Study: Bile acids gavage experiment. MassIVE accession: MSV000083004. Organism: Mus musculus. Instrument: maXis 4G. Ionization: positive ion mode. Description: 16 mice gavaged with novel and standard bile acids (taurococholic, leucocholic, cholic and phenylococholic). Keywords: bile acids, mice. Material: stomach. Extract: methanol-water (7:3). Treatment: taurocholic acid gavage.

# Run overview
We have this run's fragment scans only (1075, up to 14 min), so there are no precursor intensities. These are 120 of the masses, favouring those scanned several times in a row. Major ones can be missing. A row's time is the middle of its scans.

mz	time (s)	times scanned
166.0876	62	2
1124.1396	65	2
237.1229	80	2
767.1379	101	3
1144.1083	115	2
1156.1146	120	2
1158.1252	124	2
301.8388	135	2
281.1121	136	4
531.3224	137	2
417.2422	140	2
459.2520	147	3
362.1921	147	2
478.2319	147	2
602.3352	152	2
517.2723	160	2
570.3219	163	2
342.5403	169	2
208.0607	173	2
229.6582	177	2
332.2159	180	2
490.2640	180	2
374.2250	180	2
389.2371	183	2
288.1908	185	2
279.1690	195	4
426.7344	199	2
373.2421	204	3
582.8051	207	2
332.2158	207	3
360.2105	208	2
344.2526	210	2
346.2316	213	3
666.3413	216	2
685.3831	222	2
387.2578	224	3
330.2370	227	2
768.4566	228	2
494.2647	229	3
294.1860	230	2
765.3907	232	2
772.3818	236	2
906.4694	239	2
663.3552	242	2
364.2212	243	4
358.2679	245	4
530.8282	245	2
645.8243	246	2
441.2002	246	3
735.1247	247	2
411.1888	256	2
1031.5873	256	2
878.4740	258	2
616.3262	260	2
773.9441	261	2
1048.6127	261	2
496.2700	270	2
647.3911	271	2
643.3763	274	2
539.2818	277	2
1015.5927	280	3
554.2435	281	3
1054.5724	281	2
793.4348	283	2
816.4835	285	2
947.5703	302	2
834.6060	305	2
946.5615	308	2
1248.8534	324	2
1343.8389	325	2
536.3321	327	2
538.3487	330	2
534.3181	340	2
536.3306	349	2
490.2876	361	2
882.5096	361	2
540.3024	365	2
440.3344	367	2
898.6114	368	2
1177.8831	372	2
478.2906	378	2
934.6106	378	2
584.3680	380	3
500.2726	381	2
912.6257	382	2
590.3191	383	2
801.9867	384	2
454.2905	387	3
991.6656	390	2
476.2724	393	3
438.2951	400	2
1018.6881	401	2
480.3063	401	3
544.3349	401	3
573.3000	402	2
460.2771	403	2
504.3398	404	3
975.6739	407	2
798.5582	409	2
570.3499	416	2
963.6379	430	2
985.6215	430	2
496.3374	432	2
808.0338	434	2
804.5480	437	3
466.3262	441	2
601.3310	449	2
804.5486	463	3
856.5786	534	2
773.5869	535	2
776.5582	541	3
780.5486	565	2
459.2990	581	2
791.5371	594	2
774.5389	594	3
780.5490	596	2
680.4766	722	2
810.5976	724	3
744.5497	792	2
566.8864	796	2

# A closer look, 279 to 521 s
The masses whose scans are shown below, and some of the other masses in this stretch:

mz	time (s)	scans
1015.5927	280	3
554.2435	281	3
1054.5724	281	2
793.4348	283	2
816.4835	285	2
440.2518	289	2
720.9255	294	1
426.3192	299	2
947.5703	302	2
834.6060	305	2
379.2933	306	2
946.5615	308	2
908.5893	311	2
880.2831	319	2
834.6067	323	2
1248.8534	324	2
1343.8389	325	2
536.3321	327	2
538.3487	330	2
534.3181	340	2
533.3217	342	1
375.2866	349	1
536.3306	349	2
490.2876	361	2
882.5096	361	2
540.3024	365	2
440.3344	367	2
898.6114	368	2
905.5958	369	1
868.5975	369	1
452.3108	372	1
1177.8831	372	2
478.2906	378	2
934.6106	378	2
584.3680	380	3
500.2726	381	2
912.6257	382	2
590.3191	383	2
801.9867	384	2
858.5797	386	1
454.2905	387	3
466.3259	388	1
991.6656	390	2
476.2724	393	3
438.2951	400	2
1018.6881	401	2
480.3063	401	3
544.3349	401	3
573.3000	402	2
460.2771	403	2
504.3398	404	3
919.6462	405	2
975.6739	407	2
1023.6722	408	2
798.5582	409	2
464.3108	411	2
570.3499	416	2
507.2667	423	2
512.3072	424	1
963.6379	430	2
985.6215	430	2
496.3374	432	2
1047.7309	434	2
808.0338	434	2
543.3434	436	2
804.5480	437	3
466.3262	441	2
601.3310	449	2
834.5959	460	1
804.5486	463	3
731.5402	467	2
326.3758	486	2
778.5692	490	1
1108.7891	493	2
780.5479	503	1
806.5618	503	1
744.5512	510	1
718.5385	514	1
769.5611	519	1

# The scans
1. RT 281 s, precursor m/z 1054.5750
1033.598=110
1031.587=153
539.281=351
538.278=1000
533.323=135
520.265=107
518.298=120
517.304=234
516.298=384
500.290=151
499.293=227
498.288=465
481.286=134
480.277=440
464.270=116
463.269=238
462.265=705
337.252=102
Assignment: Ion formula C52H90N2NaO14S2+; adduct and structure open. What was isolated is the M+1 isotope of that ion.

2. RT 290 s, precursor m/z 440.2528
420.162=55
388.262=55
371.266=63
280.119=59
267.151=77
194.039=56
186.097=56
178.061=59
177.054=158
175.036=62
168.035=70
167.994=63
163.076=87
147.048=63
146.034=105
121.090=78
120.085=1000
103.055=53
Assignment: Tentative composition C25H34N3O4+. Much of the strong signal is not assigned to this ion.

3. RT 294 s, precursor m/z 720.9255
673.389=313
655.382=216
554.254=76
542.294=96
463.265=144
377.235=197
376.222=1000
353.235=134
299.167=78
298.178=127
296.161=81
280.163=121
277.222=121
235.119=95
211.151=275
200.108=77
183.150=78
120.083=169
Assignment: No formula scored well. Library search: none.

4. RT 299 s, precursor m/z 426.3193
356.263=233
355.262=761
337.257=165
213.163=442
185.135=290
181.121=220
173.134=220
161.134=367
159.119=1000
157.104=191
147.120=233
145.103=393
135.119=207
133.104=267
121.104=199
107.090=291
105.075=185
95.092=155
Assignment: Ion formula C24H44NO5+; adduct and structure open. A better scan would help confirm this. Much of the strong signal is not assigned to this ion.

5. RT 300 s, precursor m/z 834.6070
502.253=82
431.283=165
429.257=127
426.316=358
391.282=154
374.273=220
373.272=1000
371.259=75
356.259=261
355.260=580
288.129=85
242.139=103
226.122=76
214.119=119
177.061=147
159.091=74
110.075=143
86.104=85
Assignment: Tentative composition C48H84NO10+.
Peak assignments: 431.283 = C29H37NO2+•; 429.257 = C33H33+; 426.316 = C31H40N+; 373.272 = C24H37O3+; 371.259 = C24H35O3+; 356.259 = C23H34NO2+; 288.129 = C9H22NO9+; 242.139 = C12H20NO4+; 226.122 = C15H16NO+

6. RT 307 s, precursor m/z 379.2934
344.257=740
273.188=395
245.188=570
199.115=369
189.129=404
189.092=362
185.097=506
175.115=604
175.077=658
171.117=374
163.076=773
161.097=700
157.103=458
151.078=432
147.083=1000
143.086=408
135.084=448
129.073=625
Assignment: Losses from the precursor: H2O + NH3 to 344.257. Fragments with one fitting formula: 171.117 C13H15+, 143.086 C11H11+. No formula scored well. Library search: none.

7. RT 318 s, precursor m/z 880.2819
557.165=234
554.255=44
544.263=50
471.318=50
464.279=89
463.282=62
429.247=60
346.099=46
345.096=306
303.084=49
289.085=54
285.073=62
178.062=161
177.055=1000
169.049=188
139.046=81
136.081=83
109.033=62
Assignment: COc1cc(C=CC(=O)OCC2OC(COC(C)=O)(OC3OC(COC(C)=O)C(OC(C)=O)C(O)C3OC(C)=O)C(OC(=O)C=Cc3ccc(O)c(OC)c3)C2O)ccc1O or a close isomer (C40H46O21, [M+NH4]+). Likely class: Carboxylic acids and derivatives.
Structure candidates for C40H46O21 [M+NH4]+, most likely first: COc1cc(C=CC(=O)OCC2OC(COC(C)=O)(OC3OC(COC(C)=O)C(OC(C)=O)C(O)C3OC(C)=O)C(OC(=O)C=Cc3ccc(O)c(OC)c3)C2O)ccc1O 40%; COc1cc(C=CC(=O)OCC2OC(COC(C)=O)(OC3OC(COC(C)=O)C(O)C(OC(C)=O)C3OC(C)=O)C(OC(=O)C=Cc3ccc(O)c(OC)c3)C2O)ccc1O 23%; COc1cc(C=CC(=O)OCC2OC(COC(C)=O)(OC3OC(COC(C)=O)C(OC(C)=O)C(OC(C)=O)C3O)C(OC(=O)C=Cc3ccc(O)c(OC)c3)C2O)ccc1O 17%; not listed 20%
Peak assignments: 557.165 = C28H29O12+; 554.255 = C34H36NO6+; 464.279 = C29H38NO4+; 345.096 = C18H17O7+; 177.055 = C10H9O3+; 169.049 = C8H9O4+

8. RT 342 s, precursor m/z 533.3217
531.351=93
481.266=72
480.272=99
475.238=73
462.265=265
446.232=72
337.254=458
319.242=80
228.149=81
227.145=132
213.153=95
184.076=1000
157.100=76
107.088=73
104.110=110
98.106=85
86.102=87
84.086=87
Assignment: No formula scored well. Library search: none.

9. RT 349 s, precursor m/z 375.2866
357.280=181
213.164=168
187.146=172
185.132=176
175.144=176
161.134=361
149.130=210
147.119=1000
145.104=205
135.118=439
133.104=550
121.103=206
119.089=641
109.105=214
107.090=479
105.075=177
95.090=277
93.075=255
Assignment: Ion formula C24H39O3+; adduct and structure open. Much of the strong signal is not assigned to this ion.

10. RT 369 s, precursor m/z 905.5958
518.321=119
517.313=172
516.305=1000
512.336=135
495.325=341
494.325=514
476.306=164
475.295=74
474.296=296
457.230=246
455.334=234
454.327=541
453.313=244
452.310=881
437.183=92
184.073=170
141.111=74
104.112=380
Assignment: Tentative composition C50H86N2O10P+.

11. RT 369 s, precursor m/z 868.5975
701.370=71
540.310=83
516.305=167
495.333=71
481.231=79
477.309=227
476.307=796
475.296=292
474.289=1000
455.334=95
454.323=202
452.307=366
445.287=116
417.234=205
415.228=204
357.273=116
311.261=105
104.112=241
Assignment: Tentative composition C50H84NaO10+. What was isolated is the M+1 isotope of that ion.

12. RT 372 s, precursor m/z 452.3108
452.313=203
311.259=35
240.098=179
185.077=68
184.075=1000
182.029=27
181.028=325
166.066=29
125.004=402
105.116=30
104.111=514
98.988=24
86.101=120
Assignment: Ion formula C22H47NO6P+; adduct and structure open. A better scan would help confirm this.

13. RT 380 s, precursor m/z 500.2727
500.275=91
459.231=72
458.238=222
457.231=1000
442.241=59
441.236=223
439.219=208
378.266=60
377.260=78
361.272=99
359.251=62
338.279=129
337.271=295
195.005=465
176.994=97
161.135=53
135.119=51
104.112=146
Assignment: Ion C23H44NNaO7P+, likely [M+Na]+ of C23H44NO7P; structure open. Likely class: Glycerophospholipids.
Peak assignments: 500.275 = C23H44NNaO7P+ (precursor); 457.231 = C21H39NaO7P+ (C2H5N lost); 361.272 = C21H38NaO3+ (C2H6NO4P lost); 337.271 = C19H38NaO3+ (C4H6NO4P lost)

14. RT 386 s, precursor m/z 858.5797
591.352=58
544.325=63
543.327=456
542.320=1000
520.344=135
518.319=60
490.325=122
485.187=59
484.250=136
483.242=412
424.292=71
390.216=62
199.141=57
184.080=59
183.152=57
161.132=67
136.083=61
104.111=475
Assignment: Tentative composition C46H85NO11P+. A better scan would help confirm this.

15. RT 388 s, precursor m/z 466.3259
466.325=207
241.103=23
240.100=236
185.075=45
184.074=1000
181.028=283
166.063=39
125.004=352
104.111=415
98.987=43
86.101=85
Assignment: Ion C23H49NO6P+, likely [M+H]+ of C23H48NO6P; structure open. Likely class: Glycerophospholipids.
Peak assignments: 466.325 = C23H49NO6P+ (precursor); 240.100 = C8H19NO5P+; 184.074 = C5H15NO4P+

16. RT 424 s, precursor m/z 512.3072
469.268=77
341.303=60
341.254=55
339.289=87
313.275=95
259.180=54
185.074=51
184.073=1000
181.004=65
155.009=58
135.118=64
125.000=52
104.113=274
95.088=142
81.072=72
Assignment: Tentative composition C25H48NNaO6P+. This ion alone may not settle the call.
Peak assignments: 469.268 = C23H43NaO6P+ (C2H5N lost); 313.275 = C19H37O3+ (C6H11NNaO3P lost); 135.118 = C10H15+

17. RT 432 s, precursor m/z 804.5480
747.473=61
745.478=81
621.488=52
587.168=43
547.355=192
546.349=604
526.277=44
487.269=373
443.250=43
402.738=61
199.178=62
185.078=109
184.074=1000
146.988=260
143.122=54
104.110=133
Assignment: Ion C46H79NO8P+, likely [M+H]+ of C46H78NO8P; structure open. Likely class: Glycerophospholipids.
Peak assignments: 745.478 = C43H70O8P+ (C3H9N lost); 546.349 = C32H51O5P+•; 184.074 = C5H15NO4P+

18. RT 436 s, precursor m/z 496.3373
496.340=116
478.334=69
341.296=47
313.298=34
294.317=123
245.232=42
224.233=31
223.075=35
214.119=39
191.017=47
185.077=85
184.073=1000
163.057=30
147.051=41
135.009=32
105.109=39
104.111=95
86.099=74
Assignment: Ion formula C24H51NO7P+; adduct and structure open. Likely class: Glycerophospholipids.
Peak assignments: 496.340 = C24H51NO7P+ (precursor); 294.317 = C20H40N+; 184.073 = C5H15NO4P+

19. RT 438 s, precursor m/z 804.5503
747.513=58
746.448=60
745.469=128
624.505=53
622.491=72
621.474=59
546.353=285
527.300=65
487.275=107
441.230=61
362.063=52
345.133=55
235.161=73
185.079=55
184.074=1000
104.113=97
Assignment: Lipid: PC 38:7 (C46H78NO8P, [M+H]+).
Peak assignments: 546.353 = C28H53NO7P+; 184.074 = C5H15NO4P+

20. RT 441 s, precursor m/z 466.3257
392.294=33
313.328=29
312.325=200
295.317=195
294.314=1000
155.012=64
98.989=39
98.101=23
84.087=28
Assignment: Ion formula C23H49NO6P+; adduct and structure open. Likely class: Glycerophospholipids.
Peak assignments: 312.325 = C20H42NO+ (C3H7O5P lost); 294.314 = C20H40N+ (C3H9O6P lost)

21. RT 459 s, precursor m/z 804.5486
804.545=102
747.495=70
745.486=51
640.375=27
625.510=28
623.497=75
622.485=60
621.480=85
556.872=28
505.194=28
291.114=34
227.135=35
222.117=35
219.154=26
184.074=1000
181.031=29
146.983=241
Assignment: [M+H]+ of PC 38:7, C46H78NO8P.
Peak assignments: 747.495 = C43H72O8P+ (C3H7N lost); 622.485 = C40H64NO4+ (C6H15O4P lost); 184.074 = C5H15NO4P+; 146.983 = C4H4O4P+

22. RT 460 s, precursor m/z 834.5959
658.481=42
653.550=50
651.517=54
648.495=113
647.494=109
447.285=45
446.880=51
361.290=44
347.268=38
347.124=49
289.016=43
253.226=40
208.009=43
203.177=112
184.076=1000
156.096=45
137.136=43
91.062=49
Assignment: Ion C48H85NO8P+, likely [M+H]+ of C48H84NO8P; structure open. Likely class: Glycerophospholipids.
Peak assignments: 658.481 = C36H69NO7P+ (C12H16O lost); 648.495 = C35H71NO7P+ (C13H14O lost); 447.285 = C23H44O6P+; 361.290 = C27H37+; 347.124 = C15H24O7P+; 184.076 = C12H10NO+

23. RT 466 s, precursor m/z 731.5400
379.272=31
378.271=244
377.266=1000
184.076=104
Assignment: Ion formula C42H76NaO8+; adduct and structure open.
Peak assignments: 377.266 = C21H38NaO4+

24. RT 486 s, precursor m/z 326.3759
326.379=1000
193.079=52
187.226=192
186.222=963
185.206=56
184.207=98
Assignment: Ion formula C22H48N+; adduct and structure open. Likely class: Organonitrogen compounds.
Peak assignments: 326.379 = C22H48N+ (precursor); 186.222 = C12H28N+ (C10H20 lost)

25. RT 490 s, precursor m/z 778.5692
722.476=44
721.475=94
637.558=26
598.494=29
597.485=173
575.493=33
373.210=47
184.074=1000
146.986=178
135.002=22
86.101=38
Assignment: Tentative composition C45H81NO7P+. A better scan would help confirm this.
Peak assignments: 597.485 = C32H70O7P+ (C13H11N lost); 184.074 = C5H15NO4P+

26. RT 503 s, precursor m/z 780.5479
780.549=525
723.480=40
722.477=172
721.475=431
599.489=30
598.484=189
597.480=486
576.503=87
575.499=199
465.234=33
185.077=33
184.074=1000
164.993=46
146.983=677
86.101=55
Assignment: Ion formula C42H80NNaO8P+; adduct and structure open. Likely class: Glycerophospholipids.
Peak assignments: 780.549 = C42H80NNaO8P+ (precursor); 164.993 = C2H7NaO5P+; 146.983 = C4H4O4P+

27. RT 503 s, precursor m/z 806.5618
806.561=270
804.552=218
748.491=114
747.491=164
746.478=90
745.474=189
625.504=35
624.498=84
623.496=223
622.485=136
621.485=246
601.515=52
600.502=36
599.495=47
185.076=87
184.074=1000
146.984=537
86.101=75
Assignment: Ion C46H81NO8P+, likely [M+H]+ of C46H80NO8P; structure open. Likely class: Glycerophospholipids.
Peak assignments: 748.491 = C42H71NO8P+ (C4H10 lost); 622.485 = C40H64NO4+; 621.485 = C34H70O7P+ (C12H11NO lost); 184.074 = C5H15NO4P+; 146.984 = C4H4O4P+

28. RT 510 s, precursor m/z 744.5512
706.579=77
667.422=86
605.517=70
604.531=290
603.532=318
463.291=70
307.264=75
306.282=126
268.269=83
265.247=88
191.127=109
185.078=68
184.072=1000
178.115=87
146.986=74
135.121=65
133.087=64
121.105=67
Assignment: Ion formula C41H79NO8P+; adduct and structure open. Likely class: Glycerophospholipids.
Peak assignments: 605.517 = C38H69O5+ (C3H10NO3P lost); 604.531 = C38H70NO4+ (C3H9O4P lost); 307.264 = C20H35O2+

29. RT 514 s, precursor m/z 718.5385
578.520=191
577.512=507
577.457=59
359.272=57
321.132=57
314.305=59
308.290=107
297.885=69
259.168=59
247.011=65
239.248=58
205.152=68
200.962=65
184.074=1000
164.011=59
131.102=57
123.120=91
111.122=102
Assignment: Ion formula C39H77NO8P+; adduct and structure open. Likely class: Glycerophospholipids. A better scan would help confirm this.
Peak assignments: 577.457 = C32H66O6P+ (C7H11NO2 lost); 314.305 = C19H40NO2+; 184.074 = C5H15NO4P+; 164.011 = C4H7NO4P+

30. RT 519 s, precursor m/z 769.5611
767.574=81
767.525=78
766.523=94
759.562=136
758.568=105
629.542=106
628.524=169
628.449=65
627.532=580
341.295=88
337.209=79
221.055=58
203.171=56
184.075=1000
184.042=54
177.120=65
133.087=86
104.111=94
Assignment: Fragments with one fitting formula: 133.087 C6H13O3+. No formula scored well. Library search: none.

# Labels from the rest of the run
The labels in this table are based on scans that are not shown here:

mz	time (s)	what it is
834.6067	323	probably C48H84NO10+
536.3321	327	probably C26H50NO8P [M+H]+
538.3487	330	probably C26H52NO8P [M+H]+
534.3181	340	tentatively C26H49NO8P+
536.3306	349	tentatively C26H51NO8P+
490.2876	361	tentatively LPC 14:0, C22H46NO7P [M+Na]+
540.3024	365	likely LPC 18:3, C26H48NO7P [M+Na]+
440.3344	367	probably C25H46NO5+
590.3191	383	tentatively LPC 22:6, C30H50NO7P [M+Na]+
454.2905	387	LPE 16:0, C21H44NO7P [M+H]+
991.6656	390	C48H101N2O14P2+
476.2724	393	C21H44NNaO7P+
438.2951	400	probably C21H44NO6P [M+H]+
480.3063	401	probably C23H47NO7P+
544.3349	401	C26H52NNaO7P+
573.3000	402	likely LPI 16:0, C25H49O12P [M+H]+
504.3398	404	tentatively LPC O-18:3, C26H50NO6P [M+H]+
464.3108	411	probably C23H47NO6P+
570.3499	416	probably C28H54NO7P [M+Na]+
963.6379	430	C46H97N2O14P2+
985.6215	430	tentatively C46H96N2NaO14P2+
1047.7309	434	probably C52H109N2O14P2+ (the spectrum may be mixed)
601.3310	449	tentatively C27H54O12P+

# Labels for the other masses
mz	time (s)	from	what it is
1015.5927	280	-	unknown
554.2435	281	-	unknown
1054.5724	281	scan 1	perhaps an isotope peak of C52H90N2NaO14S2+
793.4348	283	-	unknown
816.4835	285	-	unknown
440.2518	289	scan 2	tentatively C25H34N3O4+ (the spectrum may be mixed)
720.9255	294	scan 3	unknown
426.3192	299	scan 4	probably C24H44NO5+ (the spectrum may be mixed)
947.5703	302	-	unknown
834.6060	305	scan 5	tentatively C48H84NO10+
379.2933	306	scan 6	unknown
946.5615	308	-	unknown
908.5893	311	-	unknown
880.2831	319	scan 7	COc1cc(C=CC(=O)OCC2OC(COC(C)=O)(OC3OC(COC(C)=O)C(OC(C)=O)C(O)C3OC(C)=O)C(OC(=O)C=Cc3ccc(O)c(OC)c3)C2O)ccc1O or an isomer, C40H46O21 [M+NH4]+
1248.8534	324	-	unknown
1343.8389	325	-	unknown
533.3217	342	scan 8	unknown
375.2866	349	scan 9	probably C24H39O3+ (the spectrum may be mixed)
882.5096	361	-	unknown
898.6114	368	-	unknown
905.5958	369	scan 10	tentatively C50H86N2O10P+
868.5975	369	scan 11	perhaps an isotope peak of C50H84NaO10+
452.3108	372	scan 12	probably C22H47NO6P+
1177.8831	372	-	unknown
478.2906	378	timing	probably [M+H]+ of the molecule that gives 500.2726 (C23H44NO7P)
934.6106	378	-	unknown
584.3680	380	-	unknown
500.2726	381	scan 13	probably C23H44NO7P [M+Na]+
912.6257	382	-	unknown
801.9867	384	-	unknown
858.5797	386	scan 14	tentatively C46H85NO11P+
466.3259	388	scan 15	probably C23H48NO6P [M+H]+
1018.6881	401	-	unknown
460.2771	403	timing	probably [M+Na]+ of the molecule that gives 438.2951 (C21H44NO6P)
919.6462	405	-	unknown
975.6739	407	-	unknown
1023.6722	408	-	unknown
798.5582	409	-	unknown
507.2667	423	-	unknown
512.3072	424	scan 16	tentatively C25H48NNaO6P+
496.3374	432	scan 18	C24H51NO7P+
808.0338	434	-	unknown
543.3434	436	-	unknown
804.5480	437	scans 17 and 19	PC 38:7, C46H78NO8P [M+H]+
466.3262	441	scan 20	C23H49NO6P+
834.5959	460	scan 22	probably C48H84NO8P [M+H]+
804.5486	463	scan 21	PC 38:7, C46H78NO8P [M+H]+
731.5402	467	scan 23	C42H76NaO8+
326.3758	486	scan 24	C22H48N+
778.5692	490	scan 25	tentatively C45H81NO7P+
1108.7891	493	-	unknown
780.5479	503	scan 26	C42H80NNaO8P+
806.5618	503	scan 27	probably C46H80NO8P [M+H]+
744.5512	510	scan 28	C41H79NO8P+
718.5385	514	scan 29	probably C39H77NO8P+
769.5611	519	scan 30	unknown

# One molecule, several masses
- At 381 s, 2 masses probably come from one molecule, C23H44NO7P: 500.2726 [M+Na]+ and 478.2906 [M+H]+.
- At 400 s, 2 masses probably come from one molecule, C21H44NO6P: 438.2951 [M+H]+ and 460.2771 [M+Na]+.